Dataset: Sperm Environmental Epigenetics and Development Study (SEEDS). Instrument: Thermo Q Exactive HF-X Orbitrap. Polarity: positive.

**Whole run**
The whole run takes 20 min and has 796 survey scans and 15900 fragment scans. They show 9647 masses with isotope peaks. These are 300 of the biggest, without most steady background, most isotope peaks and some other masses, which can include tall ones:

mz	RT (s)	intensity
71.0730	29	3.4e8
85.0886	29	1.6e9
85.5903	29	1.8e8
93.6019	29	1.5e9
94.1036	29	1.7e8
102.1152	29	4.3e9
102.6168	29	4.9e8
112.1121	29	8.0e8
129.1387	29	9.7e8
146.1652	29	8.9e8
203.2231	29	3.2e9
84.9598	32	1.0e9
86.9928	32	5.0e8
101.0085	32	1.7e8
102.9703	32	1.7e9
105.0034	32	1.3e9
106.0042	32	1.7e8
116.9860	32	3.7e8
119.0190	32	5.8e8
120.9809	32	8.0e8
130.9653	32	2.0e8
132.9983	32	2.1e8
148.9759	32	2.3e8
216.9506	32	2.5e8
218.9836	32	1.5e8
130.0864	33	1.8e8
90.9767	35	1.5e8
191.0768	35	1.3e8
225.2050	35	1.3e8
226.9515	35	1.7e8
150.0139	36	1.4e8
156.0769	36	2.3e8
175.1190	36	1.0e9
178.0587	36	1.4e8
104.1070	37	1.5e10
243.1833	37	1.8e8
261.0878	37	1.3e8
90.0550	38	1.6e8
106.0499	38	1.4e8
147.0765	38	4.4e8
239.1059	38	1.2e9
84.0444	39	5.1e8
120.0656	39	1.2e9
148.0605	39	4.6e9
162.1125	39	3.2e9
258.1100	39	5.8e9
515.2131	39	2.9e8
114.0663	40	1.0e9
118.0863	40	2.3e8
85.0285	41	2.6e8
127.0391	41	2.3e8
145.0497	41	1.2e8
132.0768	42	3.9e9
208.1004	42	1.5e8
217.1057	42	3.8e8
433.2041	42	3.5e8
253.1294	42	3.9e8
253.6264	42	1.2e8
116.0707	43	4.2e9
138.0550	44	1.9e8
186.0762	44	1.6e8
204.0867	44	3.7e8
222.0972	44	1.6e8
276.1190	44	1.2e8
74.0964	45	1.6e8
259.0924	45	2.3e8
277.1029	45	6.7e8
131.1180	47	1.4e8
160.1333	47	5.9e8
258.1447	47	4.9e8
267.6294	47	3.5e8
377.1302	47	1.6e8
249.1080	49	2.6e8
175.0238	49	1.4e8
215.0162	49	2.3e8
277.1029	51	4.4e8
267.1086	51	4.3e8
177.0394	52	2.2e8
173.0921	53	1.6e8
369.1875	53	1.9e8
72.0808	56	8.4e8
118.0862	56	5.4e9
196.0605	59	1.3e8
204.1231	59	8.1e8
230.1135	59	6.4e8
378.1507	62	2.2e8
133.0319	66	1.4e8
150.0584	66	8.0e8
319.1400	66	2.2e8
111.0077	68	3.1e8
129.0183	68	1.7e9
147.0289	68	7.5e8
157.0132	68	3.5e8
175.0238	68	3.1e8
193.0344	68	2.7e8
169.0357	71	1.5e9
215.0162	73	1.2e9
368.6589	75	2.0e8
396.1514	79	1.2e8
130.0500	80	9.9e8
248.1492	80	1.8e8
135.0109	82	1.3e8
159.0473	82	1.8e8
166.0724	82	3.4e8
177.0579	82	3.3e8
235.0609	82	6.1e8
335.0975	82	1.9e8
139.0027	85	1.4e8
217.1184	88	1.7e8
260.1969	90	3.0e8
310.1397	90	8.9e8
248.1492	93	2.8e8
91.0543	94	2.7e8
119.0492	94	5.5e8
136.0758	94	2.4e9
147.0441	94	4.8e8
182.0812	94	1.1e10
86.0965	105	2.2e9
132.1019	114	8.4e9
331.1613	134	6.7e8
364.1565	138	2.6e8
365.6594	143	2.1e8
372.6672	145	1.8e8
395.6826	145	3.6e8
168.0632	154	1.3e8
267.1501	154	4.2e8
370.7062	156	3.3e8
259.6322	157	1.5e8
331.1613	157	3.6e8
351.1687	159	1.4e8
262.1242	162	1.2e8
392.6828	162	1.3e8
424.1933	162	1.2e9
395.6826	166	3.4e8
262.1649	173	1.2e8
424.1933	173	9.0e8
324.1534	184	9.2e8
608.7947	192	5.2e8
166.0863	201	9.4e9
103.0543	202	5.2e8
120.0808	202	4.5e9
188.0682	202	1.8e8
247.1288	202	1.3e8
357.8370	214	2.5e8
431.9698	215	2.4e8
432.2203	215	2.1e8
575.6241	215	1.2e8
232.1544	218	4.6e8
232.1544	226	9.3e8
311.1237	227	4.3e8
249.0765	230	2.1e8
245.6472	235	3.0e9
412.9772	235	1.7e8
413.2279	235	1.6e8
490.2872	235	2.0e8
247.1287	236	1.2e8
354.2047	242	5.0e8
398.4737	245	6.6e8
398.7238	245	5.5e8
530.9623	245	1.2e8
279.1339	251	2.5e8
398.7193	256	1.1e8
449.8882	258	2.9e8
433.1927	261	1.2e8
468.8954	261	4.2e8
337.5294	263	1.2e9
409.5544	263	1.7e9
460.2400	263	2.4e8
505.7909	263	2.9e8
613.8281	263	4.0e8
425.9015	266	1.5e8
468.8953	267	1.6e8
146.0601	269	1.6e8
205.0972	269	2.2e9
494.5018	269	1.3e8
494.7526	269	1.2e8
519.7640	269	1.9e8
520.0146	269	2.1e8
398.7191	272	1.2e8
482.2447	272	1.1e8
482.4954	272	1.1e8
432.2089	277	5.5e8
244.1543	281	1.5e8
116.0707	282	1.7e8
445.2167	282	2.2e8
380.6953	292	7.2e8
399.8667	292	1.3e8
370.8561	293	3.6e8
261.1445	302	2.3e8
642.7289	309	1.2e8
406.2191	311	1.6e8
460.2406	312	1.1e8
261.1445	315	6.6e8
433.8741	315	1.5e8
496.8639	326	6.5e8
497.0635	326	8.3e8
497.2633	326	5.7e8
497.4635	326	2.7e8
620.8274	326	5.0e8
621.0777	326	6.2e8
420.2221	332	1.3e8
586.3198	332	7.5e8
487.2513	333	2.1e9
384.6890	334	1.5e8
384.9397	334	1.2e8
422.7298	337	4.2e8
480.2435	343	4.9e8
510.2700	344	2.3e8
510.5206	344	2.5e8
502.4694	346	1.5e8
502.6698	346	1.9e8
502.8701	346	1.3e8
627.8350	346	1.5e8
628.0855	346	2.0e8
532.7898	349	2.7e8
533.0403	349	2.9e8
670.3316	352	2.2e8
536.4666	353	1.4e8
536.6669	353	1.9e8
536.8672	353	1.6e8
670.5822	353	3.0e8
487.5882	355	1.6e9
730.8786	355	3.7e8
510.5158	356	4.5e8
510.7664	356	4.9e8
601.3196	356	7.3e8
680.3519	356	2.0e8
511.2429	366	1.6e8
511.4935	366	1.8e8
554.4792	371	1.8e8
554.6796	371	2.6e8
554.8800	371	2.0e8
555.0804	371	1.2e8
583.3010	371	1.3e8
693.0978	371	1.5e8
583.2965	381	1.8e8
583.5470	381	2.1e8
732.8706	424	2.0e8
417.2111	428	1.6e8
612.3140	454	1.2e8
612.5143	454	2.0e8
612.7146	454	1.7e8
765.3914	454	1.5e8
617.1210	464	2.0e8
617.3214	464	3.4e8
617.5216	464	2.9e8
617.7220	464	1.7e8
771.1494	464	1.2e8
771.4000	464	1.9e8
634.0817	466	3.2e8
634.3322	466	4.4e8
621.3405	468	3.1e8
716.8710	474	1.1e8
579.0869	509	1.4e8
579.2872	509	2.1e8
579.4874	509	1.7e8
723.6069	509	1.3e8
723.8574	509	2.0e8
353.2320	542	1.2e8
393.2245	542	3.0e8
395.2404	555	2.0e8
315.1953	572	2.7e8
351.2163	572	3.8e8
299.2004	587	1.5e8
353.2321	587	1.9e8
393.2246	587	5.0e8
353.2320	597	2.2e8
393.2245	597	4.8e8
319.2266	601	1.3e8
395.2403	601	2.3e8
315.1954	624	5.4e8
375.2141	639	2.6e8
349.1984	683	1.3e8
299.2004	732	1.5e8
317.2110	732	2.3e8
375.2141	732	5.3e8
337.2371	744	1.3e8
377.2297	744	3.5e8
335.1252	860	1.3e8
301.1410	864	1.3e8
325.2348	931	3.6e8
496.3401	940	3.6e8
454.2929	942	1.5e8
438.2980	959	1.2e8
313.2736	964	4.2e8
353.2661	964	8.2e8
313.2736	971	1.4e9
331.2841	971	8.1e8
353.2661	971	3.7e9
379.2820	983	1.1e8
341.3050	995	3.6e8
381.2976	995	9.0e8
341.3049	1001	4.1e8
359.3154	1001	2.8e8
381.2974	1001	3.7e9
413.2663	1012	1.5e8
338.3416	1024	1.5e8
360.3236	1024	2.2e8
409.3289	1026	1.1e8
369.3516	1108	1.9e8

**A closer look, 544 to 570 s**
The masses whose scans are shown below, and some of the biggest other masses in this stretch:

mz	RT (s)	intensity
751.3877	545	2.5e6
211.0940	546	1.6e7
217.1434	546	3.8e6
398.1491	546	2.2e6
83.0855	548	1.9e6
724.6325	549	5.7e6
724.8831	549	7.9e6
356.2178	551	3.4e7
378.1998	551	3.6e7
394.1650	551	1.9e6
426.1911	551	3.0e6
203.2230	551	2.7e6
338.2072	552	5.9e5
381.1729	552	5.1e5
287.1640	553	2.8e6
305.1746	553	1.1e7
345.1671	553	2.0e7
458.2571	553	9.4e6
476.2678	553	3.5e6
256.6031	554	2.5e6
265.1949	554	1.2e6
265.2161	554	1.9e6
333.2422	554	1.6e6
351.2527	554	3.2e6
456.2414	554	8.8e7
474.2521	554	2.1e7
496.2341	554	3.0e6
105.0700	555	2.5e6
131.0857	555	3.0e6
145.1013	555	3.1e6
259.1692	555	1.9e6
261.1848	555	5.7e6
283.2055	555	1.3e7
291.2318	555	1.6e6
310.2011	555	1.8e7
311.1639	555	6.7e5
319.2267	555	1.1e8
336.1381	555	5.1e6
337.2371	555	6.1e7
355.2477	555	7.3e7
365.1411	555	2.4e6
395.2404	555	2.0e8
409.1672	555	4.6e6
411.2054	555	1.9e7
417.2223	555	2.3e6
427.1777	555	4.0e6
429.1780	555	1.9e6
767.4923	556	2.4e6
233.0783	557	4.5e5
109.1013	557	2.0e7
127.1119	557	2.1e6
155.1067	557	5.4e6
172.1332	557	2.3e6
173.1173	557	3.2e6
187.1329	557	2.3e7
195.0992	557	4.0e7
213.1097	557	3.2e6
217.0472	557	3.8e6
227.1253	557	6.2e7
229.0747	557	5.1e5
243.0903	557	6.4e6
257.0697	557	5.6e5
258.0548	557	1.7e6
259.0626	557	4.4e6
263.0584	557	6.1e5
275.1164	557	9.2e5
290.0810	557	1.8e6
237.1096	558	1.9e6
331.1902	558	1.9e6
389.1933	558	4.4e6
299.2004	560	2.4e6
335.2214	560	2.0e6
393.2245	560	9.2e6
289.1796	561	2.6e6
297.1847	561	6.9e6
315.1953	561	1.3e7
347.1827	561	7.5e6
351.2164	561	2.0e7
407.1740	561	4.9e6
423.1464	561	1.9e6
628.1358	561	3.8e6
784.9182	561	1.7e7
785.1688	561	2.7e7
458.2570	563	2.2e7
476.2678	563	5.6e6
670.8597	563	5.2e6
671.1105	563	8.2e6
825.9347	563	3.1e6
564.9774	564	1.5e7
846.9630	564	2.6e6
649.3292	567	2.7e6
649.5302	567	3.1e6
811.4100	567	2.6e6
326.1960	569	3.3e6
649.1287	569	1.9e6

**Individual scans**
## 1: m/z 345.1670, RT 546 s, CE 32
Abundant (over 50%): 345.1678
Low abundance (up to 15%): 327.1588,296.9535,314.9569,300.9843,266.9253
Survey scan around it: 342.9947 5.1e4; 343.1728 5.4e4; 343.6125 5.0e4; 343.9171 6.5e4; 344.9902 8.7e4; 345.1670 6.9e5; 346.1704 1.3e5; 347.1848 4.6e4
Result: Tentative composition C18H26NaO5+.

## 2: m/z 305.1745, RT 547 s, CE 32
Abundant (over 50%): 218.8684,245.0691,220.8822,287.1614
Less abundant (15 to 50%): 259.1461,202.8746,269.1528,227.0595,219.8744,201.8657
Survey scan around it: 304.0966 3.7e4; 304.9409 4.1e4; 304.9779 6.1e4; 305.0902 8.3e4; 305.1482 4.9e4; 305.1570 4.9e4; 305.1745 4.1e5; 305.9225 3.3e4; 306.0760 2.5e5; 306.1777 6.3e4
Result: The ion is C18H25O4+. A better scan would help confirm this. Much of the strong signal is not assigned to this ion.

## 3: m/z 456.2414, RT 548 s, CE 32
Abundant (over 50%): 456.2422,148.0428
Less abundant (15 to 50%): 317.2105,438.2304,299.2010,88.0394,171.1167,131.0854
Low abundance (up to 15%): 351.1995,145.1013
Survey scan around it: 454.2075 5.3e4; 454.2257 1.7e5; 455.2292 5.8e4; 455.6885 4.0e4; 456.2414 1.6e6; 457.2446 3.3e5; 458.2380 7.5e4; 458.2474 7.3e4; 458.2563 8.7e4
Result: The ion is C23H38NO6S+.
Assigned peaks:
  456.2422: C23H38NO6S+ (precursor)
  438.2304: C23H36NO5S+ (H2O lost)
  351.1995: C20H31O3S+
  317.2105: C20H29O3+
  299.2010: C20H27O2+
  171.1167: C13H15+
  148.0428: C5H10NO2S+
  145.1013: C11H13+
  131.0854: C10H11+
  88.0394: C3H6NO2+

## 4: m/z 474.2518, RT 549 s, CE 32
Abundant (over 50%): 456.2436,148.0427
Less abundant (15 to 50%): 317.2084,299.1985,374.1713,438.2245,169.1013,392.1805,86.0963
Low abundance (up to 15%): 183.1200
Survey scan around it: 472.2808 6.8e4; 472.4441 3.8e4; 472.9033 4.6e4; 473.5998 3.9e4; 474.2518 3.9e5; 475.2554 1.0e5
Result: The ion is C23H40NO7S+. A better scan would help confirm this.

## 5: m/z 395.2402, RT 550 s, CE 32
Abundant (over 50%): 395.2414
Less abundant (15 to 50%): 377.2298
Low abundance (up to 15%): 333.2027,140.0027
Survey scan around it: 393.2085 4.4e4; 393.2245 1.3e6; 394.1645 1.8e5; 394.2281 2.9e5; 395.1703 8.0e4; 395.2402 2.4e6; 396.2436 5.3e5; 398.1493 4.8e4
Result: Tentative composition C20H36NaO6+.
Assigned peaks:
  395.2414: C20H36NaO6+ (precursor)
  377.2298: C20H34NaO5+ (H2O lost)

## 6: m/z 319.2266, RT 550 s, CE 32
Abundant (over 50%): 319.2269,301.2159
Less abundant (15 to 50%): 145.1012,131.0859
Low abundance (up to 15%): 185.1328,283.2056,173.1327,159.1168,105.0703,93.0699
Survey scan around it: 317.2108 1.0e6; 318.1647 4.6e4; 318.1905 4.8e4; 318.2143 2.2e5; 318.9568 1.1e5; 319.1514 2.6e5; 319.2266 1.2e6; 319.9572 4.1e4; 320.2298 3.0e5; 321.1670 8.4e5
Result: The ion is C20H31O3+.
Assigned peaks:
  319.2269: C20H31O3+ (precursor)
  301.2159: C20H29O2+ (H2O lost)
  283.2056: C20H27O+ (2 H2O lost)
  185.1328: C14H17+
  173.1327: C13H17+
  159.1168: C12H15+
  145.1012: C11H13+
  131.0859: C10H11+
  105.0703: C8H9+
  93.0699: C7H9+

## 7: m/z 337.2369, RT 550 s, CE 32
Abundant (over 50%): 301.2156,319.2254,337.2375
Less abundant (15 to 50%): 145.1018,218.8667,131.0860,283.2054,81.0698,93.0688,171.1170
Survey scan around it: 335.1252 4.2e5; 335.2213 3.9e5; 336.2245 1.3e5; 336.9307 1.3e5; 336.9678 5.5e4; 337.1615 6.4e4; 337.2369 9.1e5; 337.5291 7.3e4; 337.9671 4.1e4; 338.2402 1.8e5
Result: Neutral losses: H2O to 319.2254, 2 H2O to 301.2156, 3 H2O to 283.2054. Small ions: 145.1018 C11H13+, 131.0860 C10H11+, 81.0698 C6H9+.

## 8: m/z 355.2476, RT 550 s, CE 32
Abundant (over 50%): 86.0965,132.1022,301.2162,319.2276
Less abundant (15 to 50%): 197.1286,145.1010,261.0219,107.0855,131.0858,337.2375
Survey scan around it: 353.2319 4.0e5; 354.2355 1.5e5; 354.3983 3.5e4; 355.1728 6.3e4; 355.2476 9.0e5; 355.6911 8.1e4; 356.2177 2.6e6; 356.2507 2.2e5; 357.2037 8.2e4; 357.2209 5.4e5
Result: Neutral losses: H2O to 337.2375, 2 H2O to 319.2276, 3 H2O to 301.2162. Small ions: 145.1010 C11H13+, 132.1022 C6H14NO2+, 131.0858 C10H11+, 107.0855 C8H11+, 86.0965 C5H12N+. Commonly read as 86.0965 (leucine or isoleucine immonium), though other structures fit.

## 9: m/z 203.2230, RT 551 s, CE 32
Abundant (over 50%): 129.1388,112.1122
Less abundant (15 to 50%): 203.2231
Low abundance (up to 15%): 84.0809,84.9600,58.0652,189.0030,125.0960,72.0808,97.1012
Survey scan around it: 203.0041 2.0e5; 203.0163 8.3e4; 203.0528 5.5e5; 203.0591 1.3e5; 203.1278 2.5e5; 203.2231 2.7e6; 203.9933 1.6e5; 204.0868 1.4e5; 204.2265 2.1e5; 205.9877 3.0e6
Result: Spermine, C10H26N4, [M+H]+, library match (level 2). SMILES C(CCNCCCN)CNCCCN. (Organonitrogen compounds).
Assigned peaks:
  203.2231: C10H27N4+ (precursor)
  129.1388: C7H17N2+ from *CCCCNCCCN
  84.0809: C5H10N+
  72.0808: C4H10N+
  58.0652: C3H8N+

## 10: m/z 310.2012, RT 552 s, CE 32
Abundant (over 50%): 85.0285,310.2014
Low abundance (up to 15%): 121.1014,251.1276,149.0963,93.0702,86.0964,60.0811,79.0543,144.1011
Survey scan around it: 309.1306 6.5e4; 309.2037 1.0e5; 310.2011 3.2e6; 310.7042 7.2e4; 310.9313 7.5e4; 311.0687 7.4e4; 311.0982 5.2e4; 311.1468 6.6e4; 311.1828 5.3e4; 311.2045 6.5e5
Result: Fragments are those of a acylcarnitine. Mass fits CAR 10:3, C17H27NO4, as [M+H]+.
Assigned peaks:
  310.2014: C17H28NO4+ (precursor)
  251.1276: C14H19O4+ (C3H9N lost)
  149.0963: C10H13O+
  121.1014: C9H13+
  93.0702: C7H9+
  86.0964: C5H12N+
  85.0285: C4H5O2+
  60.0811: C3H10N+

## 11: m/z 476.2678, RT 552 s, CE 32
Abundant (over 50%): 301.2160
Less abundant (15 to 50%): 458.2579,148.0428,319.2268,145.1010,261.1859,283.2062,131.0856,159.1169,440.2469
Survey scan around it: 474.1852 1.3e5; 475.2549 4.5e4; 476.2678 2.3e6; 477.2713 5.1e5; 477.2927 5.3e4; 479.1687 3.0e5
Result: C23H42NO7S+; most likely C23H41NO7S as [M+H]+. No structure assigned. Class: Fatty Acyls.
Assigned peaks:
  458.2579: C23H40NO6S+ (H2O lost)
  440.2469: C23H38NO5S+ (2 H2O lost)
  319.2268: C20H31O3+
  301.2160: C20H29O2+
  283.2062: C20H27O+
  261.1859: C17H25O2+
  159.1169: C12H15+
  148.0428: C5H10NO2S+
  145.1010: C11H13+
  131.0856: C10H11+

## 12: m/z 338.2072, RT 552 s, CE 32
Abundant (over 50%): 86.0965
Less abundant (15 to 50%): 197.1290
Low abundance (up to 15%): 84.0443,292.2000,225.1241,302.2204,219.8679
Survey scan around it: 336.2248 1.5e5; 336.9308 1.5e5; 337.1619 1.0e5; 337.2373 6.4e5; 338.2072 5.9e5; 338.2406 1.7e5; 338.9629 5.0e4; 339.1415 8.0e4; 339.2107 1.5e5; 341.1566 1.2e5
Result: The ion is C17H28N3O4+. Another ion of the same compound would help confirm this.
Assigned peaks:
  197.1290: C10H17N2O2+
  86.0965: C5H12N+
  84.0443: C4H6NO+

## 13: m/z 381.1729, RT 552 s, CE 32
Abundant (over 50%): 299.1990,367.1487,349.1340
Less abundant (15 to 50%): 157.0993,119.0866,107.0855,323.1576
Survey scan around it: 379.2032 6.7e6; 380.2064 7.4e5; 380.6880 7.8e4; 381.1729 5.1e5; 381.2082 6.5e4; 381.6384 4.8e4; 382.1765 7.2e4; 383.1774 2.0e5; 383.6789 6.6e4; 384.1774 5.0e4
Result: Tentative composition C20H29O5S+. A better scan would help confirm this.

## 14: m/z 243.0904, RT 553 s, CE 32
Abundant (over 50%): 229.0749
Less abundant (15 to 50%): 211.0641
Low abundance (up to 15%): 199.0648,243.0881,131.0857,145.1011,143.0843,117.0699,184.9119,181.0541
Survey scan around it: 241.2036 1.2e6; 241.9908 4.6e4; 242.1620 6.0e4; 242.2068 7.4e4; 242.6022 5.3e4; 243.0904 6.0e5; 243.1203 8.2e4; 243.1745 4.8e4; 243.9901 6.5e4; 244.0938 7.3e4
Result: Likely metal adduct ion.

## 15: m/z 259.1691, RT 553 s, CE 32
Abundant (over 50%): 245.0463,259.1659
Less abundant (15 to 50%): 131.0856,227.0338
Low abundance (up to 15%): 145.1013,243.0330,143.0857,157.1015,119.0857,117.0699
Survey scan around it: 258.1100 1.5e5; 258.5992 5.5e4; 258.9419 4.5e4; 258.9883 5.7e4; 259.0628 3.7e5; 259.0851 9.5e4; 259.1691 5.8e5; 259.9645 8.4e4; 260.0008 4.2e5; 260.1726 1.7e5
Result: Small ions: 157.1015 C12H13+, 145.1013 C11H13+, 143.0857 C11H11+, 131.0856 C10H11+, 119.0857 C9H11+, 117.0699 C9H9+. The spectrum may be mixed.

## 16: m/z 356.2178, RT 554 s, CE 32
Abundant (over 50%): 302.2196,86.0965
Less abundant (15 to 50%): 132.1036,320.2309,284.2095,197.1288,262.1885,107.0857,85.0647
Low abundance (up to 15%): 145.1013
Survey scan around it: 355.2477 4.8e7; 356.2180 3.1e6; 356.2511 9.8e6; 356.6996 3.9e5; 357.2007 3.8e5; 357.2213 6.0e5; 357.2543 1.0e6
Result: C17H30N3O5+; most likely C17H29N3O5 as [M+H]+. No structure assigned. Another ion of the same compound would help confirm this.
Assigned peaks:
  197.1288: C10H17N2O2+
  145.1013: C11H13+
  107.0857: C8H11+
  86.0965: C5H12N+
  85.0647: C5H9O+

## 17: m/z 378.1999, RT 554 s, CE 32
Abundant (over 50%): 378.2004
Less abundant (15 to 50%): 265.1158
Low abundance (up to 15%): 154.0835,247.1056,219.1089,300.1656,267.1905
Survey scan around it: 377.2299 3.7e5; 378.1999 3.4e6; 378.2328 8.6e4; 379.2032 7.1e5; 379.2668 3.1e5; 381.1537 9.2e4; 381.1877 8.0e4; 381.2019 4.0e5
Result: Appears at about the same time as scan 16, and together they fit one molecule, C17H29N3O5, as [M+H]+ there and [M+Na]+ here. That would make the ion C17H29N3NaO5+.
Assigned peaks:
  378.2004: C17H29N3NaO5+ (precursor)
  265.1158: C11H18N2NaO4+
  247.1056: C11H16N2NaO3+
  154.0835: C6H13NNaO2+
Chance of each structure for C17H29N3O5 [M+Na]+:
  CC(C)CC(NC(=O)C(CC(C)C)NC(=O)C1CCC(=O)N1)C(=O)O (in silico), p=5%
  CCC(C)C(NC(=O)C1CCC(=O)N1)C(=O)NC(CC(C)C)C(=O)O (in silico), p=4%
  CCC(C)C(NC(=O)C(NC(=O)C1CCC(=O)N1)C(C)CC)C(=O)O (in silico), p=3%
  CCC(C)C(NC(=O)C(CC(C)C)NC(=O)C1CCC(=O)N1)C(=O)O (in silico), p=3%
  none of these, p=85%

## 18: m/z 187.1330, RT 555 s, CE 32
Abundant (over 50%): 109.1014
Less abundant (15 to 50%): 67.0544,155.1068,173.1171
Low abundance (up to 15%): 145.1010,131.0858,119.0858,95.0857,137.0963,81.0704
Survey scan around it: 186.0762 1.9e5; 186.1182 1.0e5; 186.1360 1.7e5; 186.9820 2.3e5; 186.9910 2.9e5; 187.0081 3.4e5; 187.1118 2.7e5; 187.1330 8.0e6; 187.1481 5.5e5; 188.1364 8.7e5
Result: C10H19O3+; most likely C10H18O3 as [M+H]+. No structure assigned.
Assigned peaks:
  173.1171: C9H17O3+ (CH2 lost)
  155.1068: C9H15O2+ (CH4O lost)
  137.0963: C9H13O+
  119.0858: C9H11+
  109.1014: C8H13+ (C2H6O3 lost)
  95.0857: C7H11+ (C3H8O3 lost)
  81.0704: C6H9+
  67.0544: C5H7+
Chance of each structure for C10H18O3 [M+H]+:
  Methyl 9-oxononanoate, COC(=O)CCCCCCCC=O, p=31%
  none of these, p=69%

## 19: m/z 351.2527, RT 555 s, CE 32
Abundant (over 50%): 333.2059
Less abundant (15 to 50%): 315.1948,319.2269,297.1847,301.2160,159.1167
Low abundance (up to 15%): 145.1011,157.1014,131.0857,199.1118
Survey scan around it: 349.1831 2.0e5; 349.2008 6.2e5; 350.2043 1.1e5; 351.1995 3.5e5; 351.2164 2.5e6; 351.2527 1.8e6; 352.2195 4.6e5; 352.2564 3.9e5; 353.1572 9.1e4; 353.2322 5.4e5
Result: Tentative composition C21H35O4+. Much of the strong signal is not assigned to this ion. The spectrum may be mixed.

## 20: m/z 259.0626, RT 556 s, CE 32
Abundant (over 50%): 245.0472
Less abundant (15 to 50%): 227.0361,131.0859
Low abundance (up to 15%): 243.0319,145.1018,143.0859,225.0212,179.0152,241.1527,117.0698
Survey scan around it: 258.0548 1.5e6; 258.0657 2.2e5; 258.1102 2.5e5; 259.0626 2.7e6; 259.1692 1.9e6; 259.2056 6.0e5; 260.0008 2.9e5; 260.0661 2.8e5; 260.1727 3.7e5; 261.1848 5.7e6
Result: Small ions: 143.0859 C11H11+, 131.0859 C10H11+. The spectrum may be mixed.

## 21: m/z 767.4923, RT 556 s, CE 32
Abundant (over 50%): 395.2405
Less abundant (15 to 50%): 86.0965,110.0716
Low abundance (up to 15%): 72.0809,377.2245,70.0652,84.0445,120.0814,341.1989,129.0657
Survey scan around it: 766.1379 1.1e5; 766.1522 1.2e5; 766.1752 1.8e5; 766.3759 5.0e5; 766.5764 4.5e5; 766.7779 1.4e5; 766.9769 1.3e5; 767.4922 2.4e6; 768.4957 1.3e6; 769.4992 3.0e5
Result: Small ions: 120.0814 C8H10N+, 110.0716 C5H8N3+, 86.0965 C5H12N+, 84.0445 C4H6NO+, 72.0809 C4H10N+, 70.0652 C4H8N+. Commonly read as 110.0716 (histidine immonium), 86.0965 (leucine or isoleucine immonium), though other structures fit.

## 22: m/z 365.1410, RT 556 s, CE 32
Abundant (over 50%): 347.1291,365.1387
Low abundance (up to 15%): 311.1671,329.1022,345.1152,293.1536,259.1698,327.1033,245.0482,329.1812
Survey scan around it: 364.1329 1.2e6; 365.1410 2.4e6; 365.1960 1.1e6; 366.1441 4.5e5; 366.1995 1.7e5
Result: Reads as iron adduct ion (FeC18H29O4+).

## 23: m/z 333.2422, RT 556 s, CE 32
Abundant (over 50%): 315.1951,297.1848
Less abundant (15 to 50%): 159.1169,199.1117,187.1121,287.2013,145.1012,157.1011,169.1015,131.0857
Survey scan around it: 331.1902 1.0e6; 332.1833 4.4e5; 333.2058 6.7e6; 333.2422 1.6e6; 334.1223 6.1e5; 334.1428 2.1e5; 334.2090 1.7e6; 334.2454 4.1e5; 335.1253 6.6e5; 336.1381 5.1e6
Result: Tentative composition C21H33O3+. The spectrum may be mixed.
Assigned peaks:
  287.2013: C19H27O2+ (C2H6O lost)
  187.1121: C13H15O+
  169.1015: C13H13+
  159.1169: C12H15+
  157.1011: C12H13+
  145.1012: C11H13+
  131.0857: C10H11+

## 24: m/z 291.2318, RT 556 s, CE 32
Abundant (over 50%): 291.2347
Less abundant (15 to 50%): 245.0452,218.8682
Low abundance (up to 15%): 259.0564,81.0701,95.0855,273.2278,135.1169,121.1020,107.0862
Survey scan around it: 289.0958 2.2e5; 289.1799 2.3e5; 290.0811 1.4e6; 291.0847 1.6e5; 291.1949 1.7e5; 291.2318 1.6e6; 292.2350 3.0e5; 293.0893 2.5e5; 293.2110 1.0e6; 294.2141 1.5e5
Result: Small ions: 135.1169 C10H15+, 107.0862 C8H11+, 95.0855 C7H11+, 81.0701 C6H9+.

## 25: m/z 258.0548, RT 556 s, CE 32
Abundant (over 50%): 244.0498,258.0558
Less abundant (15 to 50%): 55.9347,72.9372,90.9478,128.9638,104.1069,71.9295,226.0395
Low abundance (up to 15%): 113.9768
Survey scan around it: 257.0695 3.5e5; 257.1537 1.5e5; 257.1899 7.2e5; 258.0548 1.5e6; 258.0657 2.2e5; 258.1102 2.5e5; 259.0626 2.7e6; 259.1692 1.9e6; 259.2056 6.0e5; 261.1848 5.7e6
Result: Likely inorganic or metal-containing ion.

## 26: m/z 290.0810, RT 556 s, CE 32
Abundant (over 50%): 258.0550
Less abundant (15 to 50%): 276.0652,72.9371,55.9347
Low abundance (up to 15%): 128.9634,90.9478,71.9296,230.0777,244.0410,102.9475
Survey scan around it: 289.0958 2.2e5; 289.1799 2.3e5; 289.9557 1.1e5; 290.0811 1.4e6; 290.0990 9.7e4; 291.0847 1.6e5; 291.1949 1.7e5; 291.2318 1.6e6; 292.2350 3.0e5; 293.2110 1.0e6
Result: Reads as iron adduct ion (FeC11H22O5+).

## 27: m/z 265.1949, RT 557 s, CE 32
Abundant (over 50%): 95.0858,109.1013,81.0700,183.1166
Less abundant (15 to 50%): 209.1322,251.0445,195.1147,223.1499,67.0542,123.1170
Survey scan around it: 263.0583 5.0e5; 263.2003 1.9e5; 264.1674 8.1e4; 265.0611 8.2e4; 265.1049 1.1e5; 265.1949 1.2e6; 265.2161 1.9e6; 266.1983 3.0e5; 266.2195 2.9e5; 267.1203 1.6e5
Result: Neutral losses: C4H8 to 209.1322. Formula candidates: C20H25+ 0.80. Under C20H25+: fragments: 209.1322 C16H17+, 183.1166 C14H15+, 123.1170 C9H15+, 109.1013 C8H13+, 95.0858 C7H11+, 81.0700 C6H9+, 67.0542 C5H7+. The spectrum may be mixed.

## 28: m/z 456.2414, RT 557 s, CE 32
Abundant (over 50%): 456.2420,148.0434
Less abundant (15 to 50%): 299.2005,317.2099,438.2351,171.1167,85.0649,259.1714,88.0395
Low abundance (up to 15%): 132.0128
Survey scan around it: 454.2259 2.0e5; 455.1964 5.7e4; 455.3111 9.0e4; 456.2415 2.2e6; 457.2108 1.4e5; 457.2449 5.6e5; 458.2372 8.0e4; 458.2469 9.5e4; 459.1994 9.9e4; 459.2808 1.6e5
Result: Appears at about the same time as scan 4, and the two masses fit one molecule, C23H39NO7S, as [M+H]+ there and [M+H-H2O]+ here. That would make the ion C23H38NO6S+.
Assigned peaks:
  456.2420: C23H38NO6S+ (precursor)
  299.2005: C20H27O2+
  171.1167: C13H15+
  148.0434: C5H10NO2S+
  88.0395: C3H6NO2+
  85.0649: C5H9O+

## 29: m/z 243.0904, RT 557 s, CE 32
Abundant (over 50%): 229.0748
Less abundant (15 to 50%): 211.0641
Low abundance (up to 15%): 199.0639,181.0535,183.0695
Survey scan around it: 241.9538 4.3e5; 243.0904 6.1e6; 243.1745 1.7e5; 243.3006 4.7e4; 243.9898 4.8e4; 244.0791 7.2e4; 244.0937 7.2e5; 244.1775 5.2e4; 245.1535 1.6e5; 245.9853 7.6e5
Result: Likely metal adduct ion.

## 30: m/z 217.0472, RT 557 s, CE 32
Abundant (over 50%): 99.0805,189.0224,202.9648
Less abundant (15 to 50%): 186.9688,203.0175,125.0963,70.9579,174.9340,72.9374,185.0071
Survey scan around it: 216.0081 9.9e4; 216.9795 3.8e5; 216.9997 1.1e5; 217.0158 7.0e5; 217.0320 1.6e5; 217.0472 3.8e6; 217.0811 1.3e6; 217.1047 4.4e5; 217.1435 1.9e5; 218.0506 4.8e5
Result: Tentative composition C10H10NaO4+. Another ion of the same compound would help confirm this.

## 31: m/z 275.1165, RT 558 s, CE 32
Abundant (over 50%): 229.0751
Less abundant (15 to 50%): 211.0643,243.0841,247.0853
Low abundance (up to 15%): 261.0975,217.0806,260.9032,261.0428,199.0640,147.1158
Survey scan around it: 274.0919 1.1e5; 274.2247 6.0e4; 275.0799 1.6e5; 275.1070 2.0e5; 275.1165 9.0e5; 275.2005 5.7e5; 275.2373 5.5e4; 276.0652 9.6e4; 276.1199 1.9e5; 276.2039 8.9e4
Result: Likely metal adduct ion. The spectrum may be mixed.

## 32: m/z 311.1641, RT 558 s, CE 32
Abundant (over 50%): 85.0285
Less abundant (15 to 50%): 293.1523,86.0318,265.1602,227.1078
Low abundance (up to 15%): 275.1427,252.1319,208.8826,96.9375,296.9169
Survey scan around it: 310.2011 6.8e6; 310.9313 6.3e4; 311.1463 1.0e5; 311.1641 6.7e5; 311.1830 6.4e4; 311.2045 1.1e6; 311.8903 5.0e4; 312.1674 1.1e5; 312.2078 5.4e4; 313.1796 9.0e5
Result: Tentative composition C20H23O3+. The spectrum may be mixed.

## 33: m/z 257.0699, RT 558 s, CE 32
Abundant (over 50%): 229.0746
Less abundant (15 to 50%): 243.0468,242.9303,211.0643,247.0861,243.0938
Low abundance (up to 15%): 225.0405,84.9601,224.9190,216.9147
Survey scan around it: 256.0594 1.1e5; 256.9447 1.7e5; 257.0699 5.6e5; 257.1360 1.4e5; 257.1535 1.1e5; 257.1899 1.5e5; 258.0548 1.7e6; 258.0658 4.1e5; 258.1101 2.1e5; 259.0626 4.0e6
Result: Neutral losses: CO to 229.0746. The spectrum may be mixed.

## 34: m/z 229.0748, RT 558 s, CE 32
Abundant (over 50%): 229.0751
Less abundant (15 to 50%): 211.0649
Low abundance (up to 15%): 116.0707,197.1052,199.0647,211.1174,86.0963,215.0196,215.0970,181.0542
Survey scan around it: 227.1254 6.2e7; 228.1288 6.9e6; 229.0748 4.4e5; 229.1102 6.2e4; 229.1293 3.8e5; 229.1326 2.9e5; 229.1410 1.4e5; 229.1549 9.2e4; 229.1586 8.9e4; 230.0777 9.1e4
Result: Neutral losses: H2O to 211.0649, CH2O to 199.0647. Small ions: 116.0707 C5H10NO2+, 86.0963 C5H12N+. Commonly read as 86.0963 (leucine or isoleucine immonium), though other structures fit. The spectrum may be mixed.

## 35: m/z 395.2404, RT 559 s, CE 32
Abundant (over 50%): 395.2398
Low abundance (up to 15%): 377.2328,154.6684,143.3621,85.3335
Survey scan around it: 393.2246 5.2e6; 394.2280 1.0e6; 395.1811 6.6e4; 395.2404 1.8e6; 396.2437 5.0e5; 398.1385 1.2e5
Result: The ion is C20H36NaO6+. A better scan would help confirm this.

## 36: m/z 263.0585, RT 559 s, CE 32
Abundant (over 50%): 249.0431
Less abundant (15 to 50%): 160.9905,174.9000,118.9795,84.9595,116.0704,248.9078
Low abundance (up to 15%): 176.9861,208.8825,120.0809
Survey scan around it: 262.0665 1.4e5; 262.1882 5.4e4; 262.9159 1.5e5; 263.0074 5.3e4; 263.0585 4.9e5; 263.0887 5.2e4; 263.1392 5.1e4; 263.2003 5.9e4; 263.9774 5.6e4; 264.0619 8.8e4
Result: Small ions: 120.0809 C8H10N+. Formula candidates: C13H12ClN2O2+ 0.15.

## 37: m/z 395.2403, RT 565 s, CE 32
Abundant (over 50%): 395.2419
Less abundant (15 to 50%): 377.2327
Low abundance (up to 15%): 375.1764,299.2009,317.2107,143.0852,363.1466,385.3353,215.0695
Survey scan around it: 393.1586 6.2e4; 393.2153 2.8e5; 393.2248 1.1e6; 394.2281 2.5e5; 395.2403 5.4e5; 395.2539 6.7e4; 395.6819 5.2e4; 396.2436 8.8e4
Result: The ion is C20H36NaO6+. A better scan would help confirm this.

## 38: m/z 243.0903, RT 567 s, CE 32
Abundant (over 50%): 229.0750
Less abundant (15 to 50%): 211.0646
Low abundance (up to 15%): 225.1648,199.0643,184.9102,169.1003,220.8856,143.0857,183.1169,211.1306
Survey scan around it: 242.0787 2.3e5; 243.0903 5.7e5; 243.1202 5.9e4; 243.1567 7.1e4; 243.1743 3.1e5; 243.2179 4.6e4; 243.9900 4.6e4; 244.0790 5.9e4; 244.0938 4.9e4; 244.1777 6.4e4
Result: Likely metal adduct ion. A better scan would help confirm this.

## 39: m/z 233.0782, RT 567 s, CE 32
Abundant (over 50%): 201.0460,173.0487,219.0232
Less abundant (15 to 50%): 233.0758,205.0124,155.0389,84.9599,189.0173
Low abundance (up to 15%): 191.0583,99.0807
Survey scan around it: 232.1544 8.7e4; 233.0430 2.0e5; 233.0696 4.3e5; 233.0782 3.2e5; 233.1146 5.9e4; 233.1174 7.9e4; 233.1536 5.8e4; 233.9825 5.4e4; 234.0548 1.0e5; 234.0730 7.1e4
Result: Tentative composition C11H14NaO4+. The call may need more than this one scan. Much of the strong signal is not assigned to this ion. The spectrum may be mixed.

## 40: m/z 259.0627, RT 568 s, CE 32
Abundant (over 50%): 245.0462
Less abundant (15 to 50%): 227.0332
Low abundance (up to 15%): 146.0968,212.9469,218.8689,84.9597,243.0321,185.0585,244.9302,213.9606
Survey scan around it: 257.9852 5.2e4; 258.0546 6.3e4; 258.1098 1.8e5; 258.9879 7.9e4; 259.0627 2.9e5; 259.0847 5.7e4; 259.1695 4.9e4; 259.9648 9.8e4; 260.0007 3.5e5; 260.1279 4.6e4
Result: No annotation.

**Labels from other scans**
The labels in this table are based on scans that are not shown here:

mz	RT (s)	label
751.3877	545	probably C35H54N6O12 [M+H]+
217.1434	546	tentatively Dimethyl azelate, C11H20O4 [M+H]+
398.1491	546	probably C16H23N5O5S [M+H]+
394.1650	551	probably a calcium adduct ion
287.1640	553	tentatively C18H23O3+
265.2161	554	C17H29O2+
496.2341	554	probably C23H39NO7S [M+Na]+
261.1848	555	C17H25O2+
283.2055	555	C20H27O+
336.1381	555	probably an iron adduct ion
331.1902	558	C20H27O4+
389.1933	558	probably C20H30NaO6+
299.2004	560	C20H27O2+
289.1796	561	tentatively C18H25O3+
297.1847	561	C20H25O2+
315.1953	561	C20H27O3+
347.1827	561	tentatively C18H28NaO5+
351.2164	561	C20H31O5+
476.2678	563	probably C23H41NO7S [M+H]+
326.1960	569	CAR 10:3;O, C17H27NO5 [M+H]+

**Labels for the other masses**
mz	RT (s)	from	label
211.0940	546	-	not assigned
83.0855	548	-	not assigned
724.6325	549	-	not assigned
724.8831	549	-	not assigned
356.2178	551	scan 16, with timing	probably [M+H]+ of the molecule that gives 378.1998 (C17H29N3O5)
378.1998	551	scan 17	probably C17H29N3O5 [M+Na]+
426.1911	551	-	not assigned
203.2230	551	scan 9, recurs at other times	putatively Spermine, C10H26N4 [M+H]+ (perhaps background, or a peak's tail)
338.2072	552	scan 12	probably C17H28N3O4+
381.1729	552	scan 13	tentatively C20H29O5S+
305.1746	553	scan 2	probably C18H25O4+ (the spectrum may be mixed)
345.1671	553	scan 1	tentatively C18H26NaO5+
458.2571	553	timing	probably [M+H-H2O]+ of the molecule that gives 476.2678 (C23H41NO7S)
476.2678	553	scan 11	probably C23H41NO7S [M+H]+
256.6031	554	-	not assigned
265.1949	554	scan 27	not assigned
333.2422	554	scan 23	tentatively C21H33O3+ (the spectrum may be mixed)
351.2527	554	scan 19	tentatively C21H35O4+ (the spectrum may be mixed)
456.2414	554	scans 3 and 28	C23H38NO6S+
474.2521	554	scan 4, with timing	probably [M+H]+ of the molecule that gives 496.2341 (C23H39NO7S)
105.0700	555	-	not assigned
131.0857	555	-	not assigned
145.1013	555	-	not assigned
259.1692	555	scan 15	not assigned
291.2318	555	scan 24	not assigned
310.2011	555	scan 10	CAR 10:3, C17H27NO4 [M+H]+
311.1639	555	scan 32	tentatively C20H23O3+ (the spectrum may be mixed)
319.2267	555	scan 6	C20H31O3+
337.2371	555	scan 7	not assigned
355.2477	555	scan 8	not assigned
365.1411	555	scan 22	probably an iron adduct ion
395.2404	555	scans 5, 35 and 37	tentatively C20H36NaO6+
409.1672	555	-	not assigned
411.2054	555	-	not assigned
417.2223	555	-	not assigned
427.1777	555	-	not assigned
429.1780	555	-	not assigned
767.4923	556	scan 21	not assigned
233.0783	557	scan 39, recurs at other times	tentatively C11H14NaO4+ (the spectrum may be mixed) (perhaps background, or a peak's tail)
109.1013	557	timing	probably an in-source fragment of the molecule that gives 187.1329 (C10H18O3)
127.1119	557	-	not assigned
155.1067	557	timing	probably an in-source fragment of the molecule that gives 187.1329 (C10H18O3)
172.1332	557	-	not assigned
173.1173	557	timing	probably an in-source fragment of the molecule that gives 187.1329 (C10H18O3)
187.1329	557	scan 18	probably C10H18O3 [M+H]+
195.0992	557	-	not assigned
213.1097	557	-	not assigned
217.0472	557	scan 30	tentatively C10H10NaO4+
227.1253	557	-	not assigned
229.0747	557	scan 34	not assigned
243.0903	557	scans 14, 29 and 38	probably a metal adduct ion
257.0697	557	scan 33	not assigned
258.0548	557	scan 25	probably an inorganic or metal-containing ion
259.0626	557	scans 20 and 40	not assigned
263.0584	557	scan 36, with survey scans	probably an isotope peak of 261.0631
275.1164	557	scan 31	probably a metal adduct ion
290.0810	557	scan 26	probably an iron adduct ion
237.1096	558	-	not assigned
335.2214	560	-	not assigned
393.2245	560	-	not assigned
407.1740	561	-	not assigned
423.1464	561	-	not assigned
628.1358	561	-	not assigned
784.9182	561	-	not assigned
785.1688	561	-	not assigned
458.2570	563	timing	probably [M+H-H2O]+ of the molecule that gives 476.2678 (C23H41NO7S)
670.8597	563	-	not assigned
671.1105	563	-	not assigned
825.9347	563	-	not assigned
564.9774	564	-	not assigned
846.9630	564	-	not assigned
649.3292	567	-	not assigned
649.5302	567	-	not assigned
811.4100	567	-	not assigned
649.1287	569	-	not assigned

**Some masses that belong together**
- At 551 s, 2 masses probably come from one molecule, C17H29N3O5: 378.1998 [M+Na]+ and 356.2178 [M+H]+.
- At 553 s, 2 masses probably come from one molecule, C23H41NO7S: 476.2678 [M+H]+ and 458.2571 [M+H-H2O]+.
- At 554 s, 2 masses probably come from one molecule, C23H39NO7S: 496.2341 [M+Na]+ and 474.2521 [M+H]+.
- At 557 s, 4 masses probably come from one molecule, C10H18O3: 187.1329 [M+H]+, 109.1013 fragment, 155.1067 fragment and 173.1173 fragment.
- At 563 s, 2 masses probably come from one molecule, C23H41NO7S: 476.2678 [M+H]+ and 458.2570 [M+H-H2O]+.